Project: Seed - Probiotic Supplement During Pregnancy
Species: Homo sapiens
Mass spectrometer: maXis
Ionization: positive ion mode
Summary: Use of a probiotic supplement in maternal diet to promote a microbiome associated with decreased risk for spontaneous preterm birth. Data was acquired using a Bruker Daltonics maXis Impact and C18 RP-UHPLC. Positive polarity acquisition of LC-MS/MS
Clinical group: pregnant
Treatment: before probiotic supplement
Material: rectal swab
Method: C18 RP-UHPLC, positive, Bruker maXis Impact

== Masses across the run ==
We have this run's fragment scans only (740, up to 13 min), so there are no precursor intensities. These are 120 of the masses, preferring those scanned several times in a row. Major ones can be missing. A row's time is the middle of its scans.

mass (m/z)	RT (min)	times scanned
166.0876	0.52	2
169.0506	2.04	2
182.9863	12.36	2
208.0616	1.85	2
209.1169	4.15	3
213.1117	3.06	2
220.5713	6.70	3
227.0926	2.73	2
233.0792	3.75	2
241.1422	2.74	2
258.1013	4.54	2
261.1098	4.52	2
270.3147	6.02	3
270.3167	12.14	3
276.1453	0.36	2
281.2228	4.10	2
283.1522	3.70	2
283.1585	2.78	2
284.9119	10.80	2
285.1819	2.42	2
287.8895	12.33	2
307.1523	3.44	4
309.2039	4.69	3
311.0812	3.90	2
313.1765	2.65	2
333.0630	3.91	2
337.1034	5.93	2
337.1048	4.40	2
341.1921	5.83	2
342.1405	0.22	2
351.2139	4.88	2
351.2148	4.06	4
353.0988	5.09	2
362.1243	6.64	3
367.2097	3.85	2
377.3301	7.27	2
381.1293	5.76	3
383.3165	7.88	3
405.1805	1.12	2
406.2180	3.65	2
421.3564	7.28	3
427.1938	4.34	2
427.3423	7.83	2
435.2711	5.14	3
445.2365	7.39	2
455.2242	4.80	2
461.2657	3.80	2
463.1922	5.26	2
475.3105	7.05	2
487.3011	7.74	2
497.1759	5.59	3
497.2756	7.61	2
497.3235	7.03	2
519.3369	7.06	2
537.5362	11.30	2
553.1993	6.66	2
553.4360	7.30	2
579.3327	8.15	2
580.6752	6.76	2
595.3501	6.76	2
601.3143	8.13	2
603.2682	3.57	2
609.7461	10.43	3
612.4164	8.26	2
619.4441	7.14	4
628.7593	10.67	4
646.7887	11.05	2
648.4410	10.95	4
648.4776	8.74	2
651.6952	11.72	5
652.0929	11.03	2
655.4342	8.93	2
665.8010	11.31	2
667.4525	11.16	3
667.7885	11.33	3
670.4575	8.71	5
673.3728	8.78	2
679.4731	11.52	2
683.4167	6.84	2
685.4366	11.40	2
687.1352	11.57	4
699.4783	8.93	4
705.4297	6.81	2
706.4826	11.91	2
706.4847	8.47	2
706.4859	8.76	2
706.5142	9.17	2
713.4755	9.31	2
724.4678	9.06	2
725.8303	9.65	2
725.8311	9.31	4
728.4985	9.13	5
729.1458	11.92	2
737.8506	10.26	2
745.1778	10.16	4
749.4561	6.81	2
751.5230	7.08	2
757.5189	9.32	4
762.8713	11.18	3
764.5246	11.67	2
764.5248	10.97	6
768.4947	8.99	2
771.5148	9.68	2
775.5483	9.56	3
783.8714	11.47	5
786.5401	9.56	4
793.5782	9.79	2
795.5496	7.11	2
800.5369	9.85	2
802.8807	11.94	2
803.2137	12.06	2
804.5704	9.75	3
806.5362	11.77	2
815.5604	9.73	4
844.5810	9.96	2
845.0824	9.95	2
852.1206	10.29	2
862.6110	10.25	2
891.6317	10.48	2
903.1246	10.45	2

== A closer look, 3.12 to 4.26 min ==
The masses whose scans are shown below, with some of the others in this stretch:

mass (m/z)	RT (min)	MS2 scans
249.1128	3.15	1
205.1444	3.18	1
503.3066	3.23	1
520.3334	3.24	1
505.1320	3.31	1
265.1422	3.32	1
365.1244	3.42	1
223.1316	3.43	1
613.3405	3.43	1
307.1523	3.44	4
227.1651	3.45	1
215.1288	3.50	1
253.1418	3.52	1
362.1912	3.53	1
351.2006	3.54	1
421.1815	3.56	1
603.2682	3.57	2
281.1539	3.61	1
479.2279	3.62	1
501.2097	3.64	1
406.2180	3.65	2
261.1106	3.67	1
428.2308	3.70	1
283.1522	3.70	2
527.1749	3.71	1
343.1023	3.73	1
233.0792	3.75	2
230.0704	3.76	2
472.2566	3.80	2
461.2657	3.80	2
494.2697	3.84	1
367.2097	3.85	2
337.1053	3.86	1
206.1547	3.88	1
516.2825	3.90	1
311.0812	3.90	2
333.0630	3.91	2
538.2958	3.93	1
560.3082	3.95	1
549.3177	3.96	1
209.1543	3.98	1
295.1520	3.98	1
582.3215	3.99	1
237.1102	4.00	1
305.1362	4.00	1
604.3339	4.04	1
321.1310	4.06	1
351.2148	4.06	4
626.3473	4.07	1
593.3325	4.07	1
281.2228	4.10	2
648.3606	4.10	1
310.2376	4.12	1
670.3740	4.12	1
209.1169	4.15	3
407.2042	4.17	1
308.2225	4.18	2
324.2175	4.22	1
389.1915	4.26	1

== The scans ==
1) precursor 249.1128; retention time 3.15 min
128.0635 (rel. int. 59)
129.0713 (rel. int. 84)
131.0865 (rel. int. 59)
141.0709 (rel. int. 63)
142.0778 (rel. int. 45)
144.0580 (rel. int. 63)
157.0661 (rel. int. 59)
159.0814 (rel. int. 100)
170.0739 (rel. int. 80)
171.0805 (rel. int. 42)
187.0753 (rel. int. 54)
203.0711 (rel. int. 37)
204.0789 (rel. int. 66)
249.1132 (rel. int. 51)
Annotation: Composition C14H17O4+; not identified further.
Annotated peaks:
  129.0713: C10H9+
  131.0865: C10H11+
  141.0709: C11H9+
  157.0661: C11H9O+ (loss of C3H8O3)
  159.0814: C11H11O+ (loss of C3H6O3)
  171.0805: C12H11O+ (loss of C2H6O3)
  187.0753: C12H11O2+ (loss of C2H6O2)
  203.0711: C12H11O3+ (loss of C2H6O)
  249.1132: precursor

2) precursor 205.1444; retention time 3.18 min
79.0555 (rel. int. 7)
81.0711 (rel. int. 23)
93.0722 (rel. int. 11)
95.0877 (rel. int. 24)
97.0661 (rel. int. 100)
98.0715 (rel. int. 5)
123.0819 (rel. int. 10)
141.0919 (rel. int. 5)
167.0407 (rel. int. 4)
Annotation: Ion C10H21O4+, likely [M+H]+ of C10H20O4; structure open.
Annotated peaks:
  79.0555: C6H7+
  81.0711: C6H9+
  93.0722: C7H9+
  95.0877: C7H11+
  97.0661: C6H9O+
  123.0819: C8H11O+
  141.0919: C8H13O2+

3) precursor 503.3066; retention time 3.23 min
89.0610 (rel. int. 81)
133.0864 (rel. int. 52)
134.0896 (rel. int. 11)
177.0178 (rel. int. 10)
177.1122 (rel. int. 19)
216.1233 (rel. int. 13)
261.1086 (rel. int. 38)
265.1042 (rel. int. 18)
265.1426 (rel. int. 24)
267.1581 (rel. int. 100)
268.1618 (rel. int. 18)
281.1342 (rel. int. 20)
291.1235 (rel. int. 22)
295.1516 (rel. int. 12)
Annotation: Likely undecaethylene glycol, OCCOCCOCCOCCOCCOCCOCCOCCOCCOCCOCCO (C22H46O12, [M+H]+). Likely class: Organooxygen compounds.
Ranked candidates for C22H46O12 [M+H]+:
  undecaethylene glycol, OCCOCCOCCOCCOCCOCCOCCOCCOCCOCCOCCO (0.86)
  other (0.14)
Annotated peaks:
  89.0610: C4H9O2+ (*CCOCCO)
  133.0864: C6H13O3+ (*CCOCCOCCO)
  177.0178: C9H5O4+
  177.1122: C8H17O4+ (*CCOCCOCCOCCO)
  265.1426: C15H21O4+
  267.1581: C15H23O4+

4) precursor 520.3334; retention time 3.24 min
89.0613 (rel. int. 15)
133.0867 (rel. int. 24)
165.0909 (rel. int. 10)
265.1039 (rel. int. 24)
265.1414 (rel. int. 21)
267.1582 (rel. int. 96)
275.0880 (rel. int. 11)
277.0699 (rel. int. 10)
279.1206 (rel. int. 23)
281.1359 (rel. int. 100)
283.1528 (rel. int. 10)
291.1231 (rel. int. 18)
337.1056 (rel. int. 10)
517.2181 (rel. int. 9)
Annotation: Elutes with scan 3, and together they fit one molecule, C22H46O12, as [M+H]+ there and [M+NH4]+ here. So this ion is probably C22H50NO12+.

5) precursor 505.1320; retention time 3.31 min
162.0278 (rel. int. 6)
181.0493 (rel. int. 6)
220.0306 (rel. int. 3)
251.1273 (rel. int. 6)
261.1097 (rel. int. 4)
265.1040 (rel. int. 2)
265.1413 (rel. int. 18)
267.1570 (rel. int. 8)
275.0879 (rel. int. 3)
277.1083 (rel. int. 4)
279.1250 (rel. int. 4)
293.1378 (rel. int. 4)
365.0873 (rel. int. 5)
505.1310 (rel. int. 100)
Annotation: Ion C22H26NaO12+, likely [M+Na]+ of C22H26O12; structure open. A better scan would help confirm this.
Ranked candidates for C22H26O12 [M+Na]+:
  COc1cc(OC2OC(COC(=O)c3cc(OC)c(O)c(OC)c3)C(O)C(O)C2O)ccc1O (0.18)
  4-Hydroxy-2-methoxyphenol 1-O-(6-O-syringoyl)glucoside, COc1cc(O)ccc1OC1OC(COC(=O)c2cc(OC)c(O)c(OC)c2)C(O)C(O)C1O (0.16)
  other (0.66)
Annotated peaks:
  261.1097: C13H18NaO4+
  505.1310: precursor

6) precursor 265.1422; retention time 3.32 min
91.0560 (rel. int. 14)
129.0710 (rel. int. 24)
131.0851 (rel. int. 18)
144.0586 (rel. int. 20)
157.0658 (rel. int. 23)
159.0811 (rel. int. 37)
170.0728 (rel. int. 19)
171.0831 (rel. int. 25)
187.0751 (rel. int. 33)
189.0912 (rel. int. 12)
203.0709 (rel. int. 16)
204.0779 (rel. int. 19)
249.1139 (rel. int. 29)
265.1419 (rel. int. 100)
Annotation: Tentative composition C15H21O4+. A better scan would help confirm this.
Annotated peaks:
  91.0560: C7H7+
  129.0710: C10H9+
  131.0851: C10H11+
  159.0811: C11H11O+
  171.0831: C12H11O+
  187.0751: C12H11O2+
  189.0912: C12H13O2+ (loss of C3H8O2)
  203.0709: C12H11O3+
  249.1139: C14H17O4+ (loss of CH4)
  265.1419: precursor

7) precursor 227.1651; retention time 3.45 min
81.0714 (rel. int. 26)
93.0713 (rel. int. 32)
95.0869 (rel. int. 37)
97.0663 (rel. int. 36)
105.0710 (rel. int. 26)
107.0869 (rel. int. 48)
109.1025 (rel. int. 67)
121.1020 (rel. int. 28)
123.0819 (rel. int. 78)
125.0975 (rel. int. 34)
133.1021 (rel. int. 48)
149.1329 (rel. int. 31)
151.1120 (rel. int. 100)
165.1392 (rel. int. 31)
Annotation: Ion C13H23O3+, likely [M+H]+ of C13H22O3; structure open.
Annotated peaks:
  81.0714: C6H9+
  93.0713: C7H9+
  95.0869: C7H11+
  97.0663: C6H9O+
  105.0710: C8H9+
  107.0869: C8H11+
  109.1025: C8H13+
  121.1020: C9H13+
  123.0819: C8H11O+
  125.0975: C8H13O+
  133.1021: C10H13+
  149.1329: C11H17+ (loss of C2H6O3)
  151.1120: C10H15O+ (loss of C3H8O2)

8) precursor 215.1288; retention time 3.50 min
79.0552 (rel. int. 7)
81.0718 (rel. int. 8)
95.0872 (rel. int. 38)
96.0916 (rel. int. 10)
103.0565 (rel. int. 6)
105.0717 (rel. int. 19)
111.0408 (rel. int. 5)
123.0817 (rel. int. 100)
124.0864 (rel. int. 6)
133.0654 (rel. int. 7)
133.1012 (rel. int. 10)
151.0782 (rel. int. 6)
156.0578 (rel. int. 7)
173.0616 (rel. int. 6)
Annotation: Ion C11H19O4+, likely [M+H]+ of C11H18O4; structure open.
Annotated peaks:
  79.0552: C6H7+
  81.0718: C6H9+
  95.0872: C7H11+
  103.0565: C8H7+
  105.0717: C8H9+
  123.0817: C8H11O+ (loss of C3H8O3)
  133.0654: C9H9O+
  133.1012: C10H13+

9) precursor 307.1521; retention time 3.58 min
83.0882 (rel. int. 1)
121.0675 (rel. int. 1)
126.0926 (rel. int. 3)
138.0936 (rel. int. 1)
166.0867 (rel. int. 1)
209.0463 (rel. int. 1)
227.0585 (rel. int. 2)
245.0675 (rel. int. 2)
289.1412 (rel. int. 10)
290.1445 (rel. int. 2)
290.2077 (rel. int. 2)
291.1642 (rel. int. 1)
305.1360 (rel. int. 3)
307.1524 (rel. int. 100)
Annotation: Ion C15H24NaO5+, likely [M+Na]+ of C15H24O5; structure open.

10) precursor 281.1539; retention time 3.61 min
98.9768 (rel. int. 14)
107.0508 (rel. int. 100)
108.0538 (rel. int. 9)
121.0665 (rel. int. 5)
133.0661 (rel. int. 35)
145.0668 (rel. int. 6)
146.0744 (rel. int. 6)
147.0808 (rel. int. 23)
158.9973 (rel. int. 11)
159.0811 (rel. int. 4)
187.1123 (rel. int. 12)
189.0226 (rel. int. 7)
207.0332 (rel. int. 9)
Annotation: Composition C19H21O2+; not identified further.
Ranked candidates:
  4-[7-(4-hydroxyphenyl)hepta-1,6-dienyl]phenol, Oc1ccc(C=CCCCC=Cc2ccc(O)cc2)cc1 as [M+H]+ (0.07)
  1,7-bis(4-hydroxyphenyl)-(6E)-6-hepten-3-ol, Oc1ccc(C=CCCC(O)CCc2ccc(O)cc2)cc1 as [M+H-H2O]+ (0.05)
  other (0.88)
Annotated peaks:
  107.0508: C7H7O+
  121.0665: C8H9O+
  133.0661: C9H9O+
  145.0668: C10H9O+
  147.0808: C10H11O+
  159.0811: C11H11O+
  187.1123: C13H15O+ (loss of C6H6O)

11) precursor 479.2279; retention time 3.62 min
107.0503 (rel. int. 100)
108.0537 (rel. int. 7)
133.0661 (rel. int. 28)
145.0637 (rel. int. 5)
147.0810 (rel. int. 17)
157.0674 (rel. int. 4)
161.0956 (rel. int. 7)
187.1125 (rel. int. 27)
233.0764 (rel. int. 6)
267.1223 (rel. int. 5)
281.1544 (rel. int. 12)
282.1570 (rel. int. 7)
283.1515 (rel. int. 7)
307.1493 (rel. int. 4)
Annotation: Tentatively OCC1OC(OC(CCc2ccc(O)cc2)CC(O)CCc2ccc(O)cc2)C(O)C(O)C1O or a related isomer (C25H34O9, [M+H]+).
Annotated peaks:
  107.0503: C7H7O+
  133.0661: C9H9O+
  147.0810: C10H11O+
  157.0674: C11H9O+
  161.0956: C11H13O+
  187.1125: C13H15O+
  267.1223: C14H19O5+
  281.1544: C19H21O2+
  283.1515: C22H19+

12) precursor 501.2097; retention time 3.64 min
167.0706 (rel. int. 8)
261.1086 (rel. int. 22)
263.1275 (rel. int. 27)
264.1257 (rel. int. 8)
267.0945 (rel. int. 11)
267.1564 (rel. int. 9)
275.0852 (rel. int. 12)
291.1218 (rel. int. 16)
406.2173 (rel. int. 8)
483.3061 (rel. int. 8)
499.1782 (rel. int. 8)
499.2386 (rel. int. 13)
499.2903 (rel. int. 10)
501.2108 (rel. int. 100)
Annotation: Appears at about the same time as scan 11, and the two masses fit one molecule, C25H34O9, as [M+H]+ there and [M+Na]+ here. Tentatively OCC1OC(OC(CCc2ccc(O)cc2)CC(O)CCc2ccc(O)cc2)C(O)C(O)C1O or a related isomer (C25H34O9, [M+Na]+). This ion alone may not settle the call.
Annotated peaks:
  261.1086: C13H18NaO4+
  267.1564: C13H24NaO4+
  501.2108: precursor

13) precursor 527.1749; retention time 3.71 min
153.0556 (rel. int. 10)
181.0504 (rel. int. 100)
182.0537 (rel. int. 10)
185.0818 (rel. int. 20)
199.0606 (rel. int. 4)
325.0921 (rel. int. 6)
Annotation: Tentatively COc1cc(C(=O)OCC2OC(Oc3cc(OC)c(OC)c(OC)c3)C(O)C(O)C2O)cc(OC)c1O or a related isomer (C24H30O13, [M+H]+).
Ranked candidates for C24H30O13 [M+H]+:
  COc1cc(C(=O)OCC2OC(Oc3cc(OC)c(OC)c(OC)c3)C(O)C(O)C2O)cc(OC)c1O (0.12)
  COc1cc(OC)c(OC2OC(COC(=O)c3cc(OC)c(O)c(OC)c3)C(O)C(O)C2O)c(OC)c1 (in silico) (0.04)
  other (0.84)
Annotated peaks:
  153.0556: C8H9O3+
  181.0504: C9H9O4+
  185.0818: C9H13O4+
  199.0606: C9H11O5+
  325.0921: C15H17O8+

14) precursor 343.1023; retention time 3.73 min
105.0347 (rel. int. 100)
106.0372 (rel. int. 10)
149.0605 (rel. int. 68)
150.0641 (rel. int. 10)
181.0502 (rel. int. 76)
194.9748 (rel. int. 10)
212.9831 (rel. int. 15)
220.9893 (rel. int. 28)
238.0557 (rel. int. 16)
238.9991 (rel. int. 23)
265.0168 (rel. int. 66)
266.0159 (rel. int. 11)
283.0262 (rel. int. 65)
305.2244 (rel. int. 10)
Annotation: Ion C15H19O9+, likely [M+H]+ of C15H18O9; structure open. Some main peaks are unassigned, so the spectrum may be mixed.

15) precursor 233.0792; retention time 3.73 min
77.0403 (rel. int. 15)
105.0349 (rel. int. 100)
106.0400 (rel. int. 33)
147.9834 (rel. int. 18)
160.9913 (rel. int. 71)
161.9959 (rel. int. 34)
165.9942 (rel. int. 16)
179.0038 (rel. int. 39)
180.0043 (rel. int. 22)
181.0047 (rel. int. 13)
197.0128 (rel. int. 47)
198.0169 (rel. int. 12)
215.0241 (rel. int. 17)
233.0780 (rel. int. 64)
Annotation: Likely 2-(2-Hydroxyethoxy)ethyl benzoate, O=C(OCCOCCO)c1ccccc1 (C11H14O4, [M+Na]+). Some main peaks are unassigned, so the spectrum may be mixed.

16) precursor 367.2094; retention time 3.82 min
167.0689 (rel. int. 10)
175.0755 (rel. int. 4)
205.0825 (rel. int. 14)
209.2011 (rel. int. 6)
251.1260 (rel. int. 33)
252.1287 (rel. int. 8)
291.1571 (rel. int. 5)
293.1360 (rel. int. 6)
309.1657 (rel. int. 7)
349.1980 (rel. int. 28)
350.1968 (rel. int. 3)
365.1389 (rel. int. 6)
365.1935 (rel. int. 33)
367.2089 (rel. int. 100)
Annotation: Tentative composition C18H32NaO6+.
Annotated peaks:
  167.0689: C7H12NaO3+
  205.0825: C10H14NaO3+
  251.1260: C12H20NaO4+
  291.1571: C15H24NaO4+ (loss of C3H8O2)
  293.1360: C14H22NaO5+ (loss of C4H10O)
  309.1657: C15H26NaO5+ (loss of C3H6O)
  349.1980: C18H30NaO5+ (loss of H2O)
  367.2089: precursor

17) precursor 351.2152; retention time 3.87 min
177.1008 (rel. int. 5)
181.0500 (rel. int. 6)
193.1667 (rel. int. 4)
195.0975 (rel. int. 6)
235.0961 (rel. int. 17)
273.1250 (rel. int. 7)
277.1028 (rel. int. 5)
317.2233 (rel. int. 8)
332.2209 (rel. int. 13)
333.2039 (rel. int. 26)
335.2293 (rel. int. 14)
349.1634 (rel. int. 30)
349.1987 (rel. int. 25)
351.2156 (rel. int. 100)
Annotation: Tentative composition C18H32NaO5+. A better scan would help confirm this.

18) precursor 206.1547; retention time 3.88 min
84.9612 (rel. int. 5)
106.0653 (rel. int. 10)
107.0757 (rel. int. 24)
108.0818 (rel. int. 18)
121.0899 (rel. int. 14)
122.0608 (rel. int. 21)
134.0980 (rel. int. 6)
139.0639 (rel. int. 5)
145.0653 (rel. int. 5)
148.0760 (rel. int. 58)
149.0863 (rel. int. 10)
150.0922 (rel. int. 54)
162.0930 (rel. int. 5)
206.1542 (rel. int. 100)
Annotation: Ion C13H20NO+, likely [M+H]+ of C13H19NO; structure open.
Annotated peaks:
  106.0653: C7H8N+
  108.0818: C7H10N+ (loss of C6H10O)
  122.0608: C7H8NO+ (loss of C6H12)
  134.0980: C9H12N+ (loss of C4H8O)
  148.0760: C9H10NO+ (loss of C4H10)
  150.0922: C9H12NO+ (loss of C4H8)
  162.0930: C10H12NO+ (loss of C3H8)
  206.1542: precursor

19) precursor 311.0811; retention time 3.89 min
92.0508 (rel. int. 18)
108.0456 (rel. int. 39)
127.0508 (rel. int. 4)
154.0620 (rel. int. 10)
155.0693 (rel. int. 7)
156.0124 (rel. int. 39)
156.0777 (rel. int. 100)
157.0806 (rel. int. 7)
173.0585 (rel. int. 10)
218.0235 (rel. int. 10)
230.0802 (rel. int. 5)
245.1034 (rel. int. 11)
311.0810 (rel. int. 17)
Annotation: Likely Sulfadimethoxine, COc1cc(NS(=O)(=O)c2ccc(N)cc2)nc(OC)n1 (C12H14N4O4S, [M+H]+). Likely class: Benzene and substituted derivatives.
Ranked candidates for C12H14N4O4S [M+H]+:
  Sulfadimethoxine, COc1cc(NS(=O)(=O)c2ccc(N)cc2)nc(OC)n1 (0.79)
  sulphamoprine, COc1cc(OC)nc(NS(=O)(=O)c2ccc(N)cc2)n1 (0.09)
  Sulfadoxine, COc1ncnc(NS(=O)(=O)c2ccc(N)cc2)c1OC (0.05)
  other (0.07)
Annotated peaks:
  92.0508: C6H6N+ (*c1ccc(N)cc1)
  108.0456: C6H6NO+
  127.0508: C5H7N2O2+
  154.0620: C6H8N3O2+ (*Nc1cc(OC)nc(OC)n1)
  156.0124: C6H6NO2S+ (*S(=O)(=O)c1ccc(N)cc1)
  156.0777: C6H10N3O2+ (*Nc1cc(OC)nc(OC)n1)
  245.1034: C12H13N4O2+ (loss of H2O2S)
  311.0810: precursor

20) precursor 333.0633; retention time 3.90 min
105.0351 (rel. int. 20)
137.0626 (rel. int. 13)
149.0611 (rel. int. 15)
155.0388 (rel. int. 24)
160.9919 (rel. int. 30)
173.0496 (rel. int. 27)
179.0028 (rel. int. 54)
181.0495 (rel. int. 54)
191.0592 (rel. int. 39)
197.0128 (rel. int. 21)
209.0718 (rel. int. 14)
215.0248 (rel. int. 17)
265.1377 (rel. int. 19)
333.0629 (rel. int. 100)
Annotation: Comes out with scan 19, and the two masses fit one molecule, C12H14N4O4S, as [M+H]+ there and [M+Na]+ here. Likely Sulfadimethoxine, COc1cc(NS(=O)(=O)c2ccc(N)cc2)nc(OC)n1 (C12H14N4O4S, [M+Na]+). Likely class: Benzene and substituted derivatives. This ion alone may not settle the call.
Annotated peaks:
  105.0351: C7H5O+
  149.0611: C9H9O2+
  333.0629: precursor

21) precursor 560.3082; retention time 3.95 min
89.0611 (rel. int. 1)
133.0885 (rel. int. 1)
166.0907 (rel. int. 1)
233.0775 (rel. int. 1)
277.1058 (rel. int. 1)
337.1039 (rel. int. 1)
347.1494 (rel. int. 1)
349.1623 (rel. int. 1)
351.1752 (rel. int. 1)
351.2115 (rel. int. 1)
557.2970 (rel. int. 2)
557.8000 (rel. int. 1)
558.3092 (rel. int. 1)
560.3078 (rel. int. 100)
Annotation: Composition C27H46NO11+; not identified further. A better scan would help confirm this.

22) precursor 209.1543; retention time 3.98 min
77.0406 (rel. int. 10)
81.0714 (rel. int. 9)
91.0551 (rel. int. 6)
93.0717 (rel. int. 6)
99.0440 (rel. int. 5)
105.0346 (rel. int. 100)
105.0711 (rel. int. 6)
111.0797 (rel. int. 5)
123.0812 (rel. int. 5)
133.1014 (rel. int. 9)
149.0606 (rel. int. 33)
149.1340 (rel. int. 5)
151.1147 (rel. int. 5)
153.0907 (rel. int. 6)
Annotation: Composition C13H21O2+; not identified further.
Annotated peaks:
  77.0406: C6H5+
  81.0714: C6H9+
  91.0551: C7H7+
  93.0717: C7H9+
  99.0440: C5H7O2+
  105.0346: C7H5O+
  105.0711: C8H9+
  111.0797: C7H11O+ (loss of C6H10O)
  123.0812: C8H11O+ (loss of C5H10O)
  133.1014: C10H13+ (loss of C3H8O2)
  149.1340: C11H17+ (loss of C2H4O2)
  153.0907: C9H13O2+ (loss of C4H8)

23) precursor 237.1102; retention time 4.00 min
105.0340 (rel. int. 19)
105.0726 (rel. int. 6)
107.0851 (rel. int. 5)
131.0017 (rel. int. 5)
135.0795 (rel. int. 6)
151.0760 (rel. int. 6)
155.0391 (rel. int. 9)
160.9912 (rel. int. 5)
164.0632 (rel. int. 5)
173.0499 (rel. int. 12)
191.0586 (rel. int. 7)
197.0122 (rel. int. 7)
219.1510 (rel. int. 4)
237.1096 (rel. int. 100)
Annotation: Composition C11H18NaO4+; not identified further. This ion alone may not settle the call.

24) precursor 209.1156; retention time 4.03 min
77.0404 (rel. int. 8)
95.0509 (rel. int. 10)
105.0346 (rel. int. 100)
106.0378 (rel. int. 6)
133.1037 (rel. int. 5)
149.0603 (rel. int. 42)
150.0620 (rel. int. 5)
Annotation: Tentative composition C12H17O3+. A better scan would help confirm this.
Ranked candidates for C12H16O3 [M+H]+:
  2-propoxyethyl benzoate, CCCOCCOC(=O)c1ccccc1 (0.18)
  2-propan-2-yloxyethyl benzoate, CC(C)OCCOC(=O)c1ccccc1 (0.05)
  other (0.77)
Annotated peaks:
  77.0404: C6H5+
  95.0509: C6H7O+
  105.0346: C7H5O+
  133.1037: C10H13+ (loss of C2H4O3)
  149.0603: C9H9O2+ (loss of C3H8O)

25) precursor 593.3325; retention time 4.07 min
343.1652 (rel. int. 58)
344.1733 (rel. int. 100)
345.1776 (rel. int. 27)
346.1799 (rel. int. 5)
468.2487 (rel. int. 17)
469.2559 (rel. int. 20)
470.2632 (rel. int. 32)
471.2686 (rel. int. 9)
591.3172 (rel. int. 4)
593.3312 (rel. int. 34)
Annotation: Ion C33H45N4O6+, likely [M+H]+ of C33H44N4O6; structure open. Likely class: Tetrapyrroles and derivatives.
Ranked candidates for C33H44N4O6 [M+H]+:
  CCC1=C(C)C(=O)NC1CC1=NC(=Cc2[nH]c(CC3NC(=O)C(CC)C3C)c(C)c2CCC(=O)O)C(CCC(=O)O)=C1C (in silico) (0.12)
  CCC=C(C)C(Cc1[nH]c(C=C2N=C(CC3NC(=O)C(C)=C3CC)C(C)=C2CCC(=O)O)c(CCC(=O)O)c1C)NC=O (0.04)
  other (0.84)
Annotated peaks:
  468.2487: C26H34N3O5+
  470.2632: C26H36N3O5+
  593.3312: precursor

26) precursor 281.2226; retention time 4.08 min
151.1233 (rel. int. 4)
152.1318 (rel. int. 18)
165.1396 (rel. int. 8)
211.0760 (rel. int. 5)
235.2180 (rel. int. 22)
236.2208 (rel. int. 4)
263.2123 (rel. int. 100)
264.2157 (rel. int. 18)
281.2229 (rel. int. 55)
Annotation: Ion C16H29N2O2+, likely [M+H]+ of C16H28N2O2; structure open.
Annotated peaks:
  151.1233: C9H15N2+
  165.1396: C10H17N2+
  235.2180: C15H27N2+ (loss of CH2O2)
  263.2123: C16H27N2O+ (loss of H2O)
  281.2229: precursor

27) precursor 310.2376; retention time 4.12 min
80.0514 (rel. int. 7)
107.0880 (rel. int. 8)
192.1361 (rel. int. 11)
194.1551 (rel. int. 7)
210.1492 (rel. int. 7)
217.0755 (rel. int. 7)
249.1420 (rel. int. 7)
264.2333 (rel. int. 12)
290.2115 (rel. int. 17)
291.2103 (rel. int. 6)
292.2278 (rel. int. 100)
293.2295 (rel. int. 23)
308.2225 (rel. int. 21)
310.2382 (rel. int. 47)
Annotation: Tentative composition C18H32NO3+.
Annotated peaks:
  80.0514: C5H6N+
  107.0880: C8H11+
  194.1551: C12H20NO+
  210.1492: C12H20NO2+
  264.2333: C17H30NO+ (loss of CH2O2)
  292.2278: C18H30NO2+ (loss of H2O)
  310.2382: precursor

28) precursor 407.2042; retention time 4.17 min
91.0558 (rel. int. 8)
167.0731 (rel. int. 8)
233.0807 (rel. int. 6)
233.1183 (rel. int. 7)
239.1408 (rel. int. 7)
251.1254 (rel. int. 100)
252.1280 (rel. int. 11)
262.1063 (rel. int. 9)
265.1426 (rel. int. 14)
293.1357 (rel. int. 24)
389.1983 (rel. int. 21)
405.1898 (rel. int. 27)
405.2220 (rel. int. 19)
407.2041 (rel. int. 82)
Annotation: Tentative composition C20H32NaO7+.
Annotated peaks:
  91.0558: C7H7+
  167.0731: C9H11O3+
  233.0807: C11H14NaO4+
  239.1408: C15H20NaO+
  251.1254: C12H20NaO4+
  293.1357: C14H22NaO5+
  389.1983: C20H30NaO6+ (loss of H2O)
  407.2041: precursor

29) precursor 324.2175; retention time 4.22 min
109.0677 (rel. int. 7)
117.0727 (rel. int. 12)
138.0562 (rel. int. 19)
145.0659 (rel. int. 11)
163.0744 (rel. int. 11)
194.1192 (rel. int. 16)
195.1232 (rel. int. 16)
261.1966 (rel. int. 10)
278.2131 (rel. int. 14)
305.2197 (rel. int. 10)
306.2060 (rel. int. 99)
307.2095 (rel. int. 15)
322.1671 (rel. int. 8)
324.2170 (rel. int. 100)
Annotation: Ion C18H30NO4+, likely [M+H]+ of C18H29NO4; structure open. A better scan would help confirm this.
Annotated peaks:
  138.0562: C7H8NO2+
  145.0659: C10H9O+
  163.0744: C10H11O2+
  194.1192: C11H16NO2+
  278.2131: C17H28NO2+ (loss of CH2O2)
  306.2060: C18H28NO3+ (loss of H2O)
  324.2170: precursor

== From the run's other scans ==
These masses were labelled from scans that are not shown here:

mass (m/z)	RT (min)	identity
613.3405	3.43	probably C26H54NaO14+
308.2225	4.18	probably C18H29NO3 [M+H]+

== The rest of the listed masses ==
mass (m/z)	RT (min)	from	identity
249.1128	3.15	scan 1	C14H17O4+
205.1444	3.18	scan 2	probably C10H20O4 [M+H]+
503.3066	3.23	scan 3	likely undecaethylene glycol, C22H46O12 [M+H]+, usually a lab contaminant
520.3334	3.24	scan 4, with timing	probably [M+NH4]+ of the molecule that gives 503.3066 (likely undecaethylene glycol), usually a lab contaminant
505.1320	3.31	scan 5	probably C22H26O12 [M+Na]+
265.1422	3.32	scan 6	tentatively C15H21O4+
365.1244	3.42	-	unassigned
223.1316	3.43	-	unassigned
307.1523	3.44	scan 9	probably C15H24O5 [M+Na]+
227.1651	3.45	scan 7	probably C13H22O3 [M+H]+
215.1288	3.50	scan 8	probably C11H18O4 [M+H]+
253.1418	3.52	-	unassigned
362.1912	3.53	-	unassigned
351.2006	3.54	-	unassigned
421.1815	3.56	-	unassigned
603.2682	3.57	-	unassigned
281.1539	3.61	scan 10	C19H21O2+
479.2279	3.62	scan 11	tentatively OCC1OC(OC(CCc2ccc(O)cc2)CC(O)CCc2ccc(O)cc2)C(O)C(O)C1O or an isomer, C25H34O9 [M+H]+
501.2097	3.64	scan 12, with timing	probably [M+Na]+ of the molecule that gives 479.2279 (C25H34O9)
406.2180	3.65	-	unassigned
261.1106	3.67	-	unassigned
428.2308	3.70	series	likely a PEG-type polymer or detergent, in a series 44.026 Da apart in neutral mass
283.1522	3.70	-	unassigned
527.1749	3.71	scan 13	tentatively COc1cc(C(=O)OCC2OC(Oc3cc(OC)c(OC)c(OC)c3)C(O)C(O)C2O)cc(OC)c1O or an isomer, C24H30O13 [M+H]+
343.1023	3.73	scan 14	probably C15H18O9 [M+H]+ (the spectrum may be mixed)
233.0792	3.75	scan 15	likely 2-(2-Hydroxyethoxy)ethyl benzoate, C11H14O4 [M+Na]+ (the spectrum may be mixed), usually a lab contaminant
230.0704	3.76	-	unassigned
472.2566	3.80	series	likely a PEG-type polymer or detergent, in a series 44.026 Da apart in neutral mass
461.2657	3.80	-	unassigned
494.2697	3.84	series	likely a PEG-type polymer or detergent, in a series 44.026 Da apart in neutral mass
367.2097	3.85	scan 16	tentatively C18H32NaO6+
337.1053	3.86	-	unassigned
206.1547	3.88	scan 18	probably C13H19NO [M+H]+
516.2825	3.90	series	likely a PEG-type polymer or detergent, in a series 44.026 Da apart in neutral mass
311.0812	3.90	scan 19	likely Sulfadimethoxine, C12H14N4O4S [M+H]+, often an added standard
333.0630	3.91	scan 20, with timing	probably [M+Na]+ of the molecule that gives 311.0812 (likely Sulfadimethoxine), often an added standard
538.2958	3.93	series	likely a PEG-type polymer or detergent, in a series 44.026 Da apart in neutral mass
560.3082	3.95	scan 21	probably C27H46NO11+, in a PEG-type series, so probably a contaminant
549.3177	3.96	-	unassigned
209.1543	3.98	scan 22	C13H21O2+
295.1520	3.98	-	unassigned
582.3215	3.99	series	likely a PEG-type polymer or detergent, in a series 44.026 Da apart in neutral mass
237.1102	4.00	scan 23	probably C11H18NaO4+
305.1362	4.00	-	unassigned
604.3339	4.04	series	likely a PEG-type polymer or detergent, in a series 44.026 Da apart in neutral mass
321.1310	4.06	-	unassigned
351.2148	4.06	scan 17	tentatively C18H32NaO5+
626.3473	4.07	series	likely a PEG-type polymer or detergent, in a series 44.026 Da apart in neutral mass
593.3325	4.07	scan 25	probably C33H44N4O6 [M+H]+
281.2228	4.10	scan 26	probably C16H28N2O2 [M+H]+
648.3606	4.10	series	likely a PEG-type polymer or detergent, in a series 44.026 Da apart in neutral mass
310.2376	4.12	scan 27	tentatively C18H32NO3+
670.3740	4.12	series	likely a PEG-type polymer or detergent, in a series 44.026 Da apart in neutral mass
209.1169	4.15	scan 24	tentatively C12H17O3+
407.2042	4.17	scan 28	tentatively C20H32NaO7+
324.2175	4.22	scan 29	probably C18H29NO4 [M+H]+
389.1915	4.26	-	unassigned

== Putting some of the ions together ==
- At 3.23 min, 2 masses probably come from one molecule, likely undecaethylene glycol (C22H46O12), usually a lab contaminant: 503.3066 [M+H]+ and 520.3334 [M+NH4]+.
- At 3.62 min, 2 masses probably come from one molecule, tentatively OCC1OC(OC(CCc2ccc(O)cc2)CC(O)CCc2ccc(O)cc2)C(O)C(O)C1O or an isomer (C25H34O9): 479.2279 [M+H]+ and 501.2097 [M+Na]+.
- At 3.90 min, 2 masses probably come from one molecule, likely Sulfadimethoxine (C12H14N4O4S), often an added standard: 311.0812 [M+H]+ and 333.0630 [M+Na]+.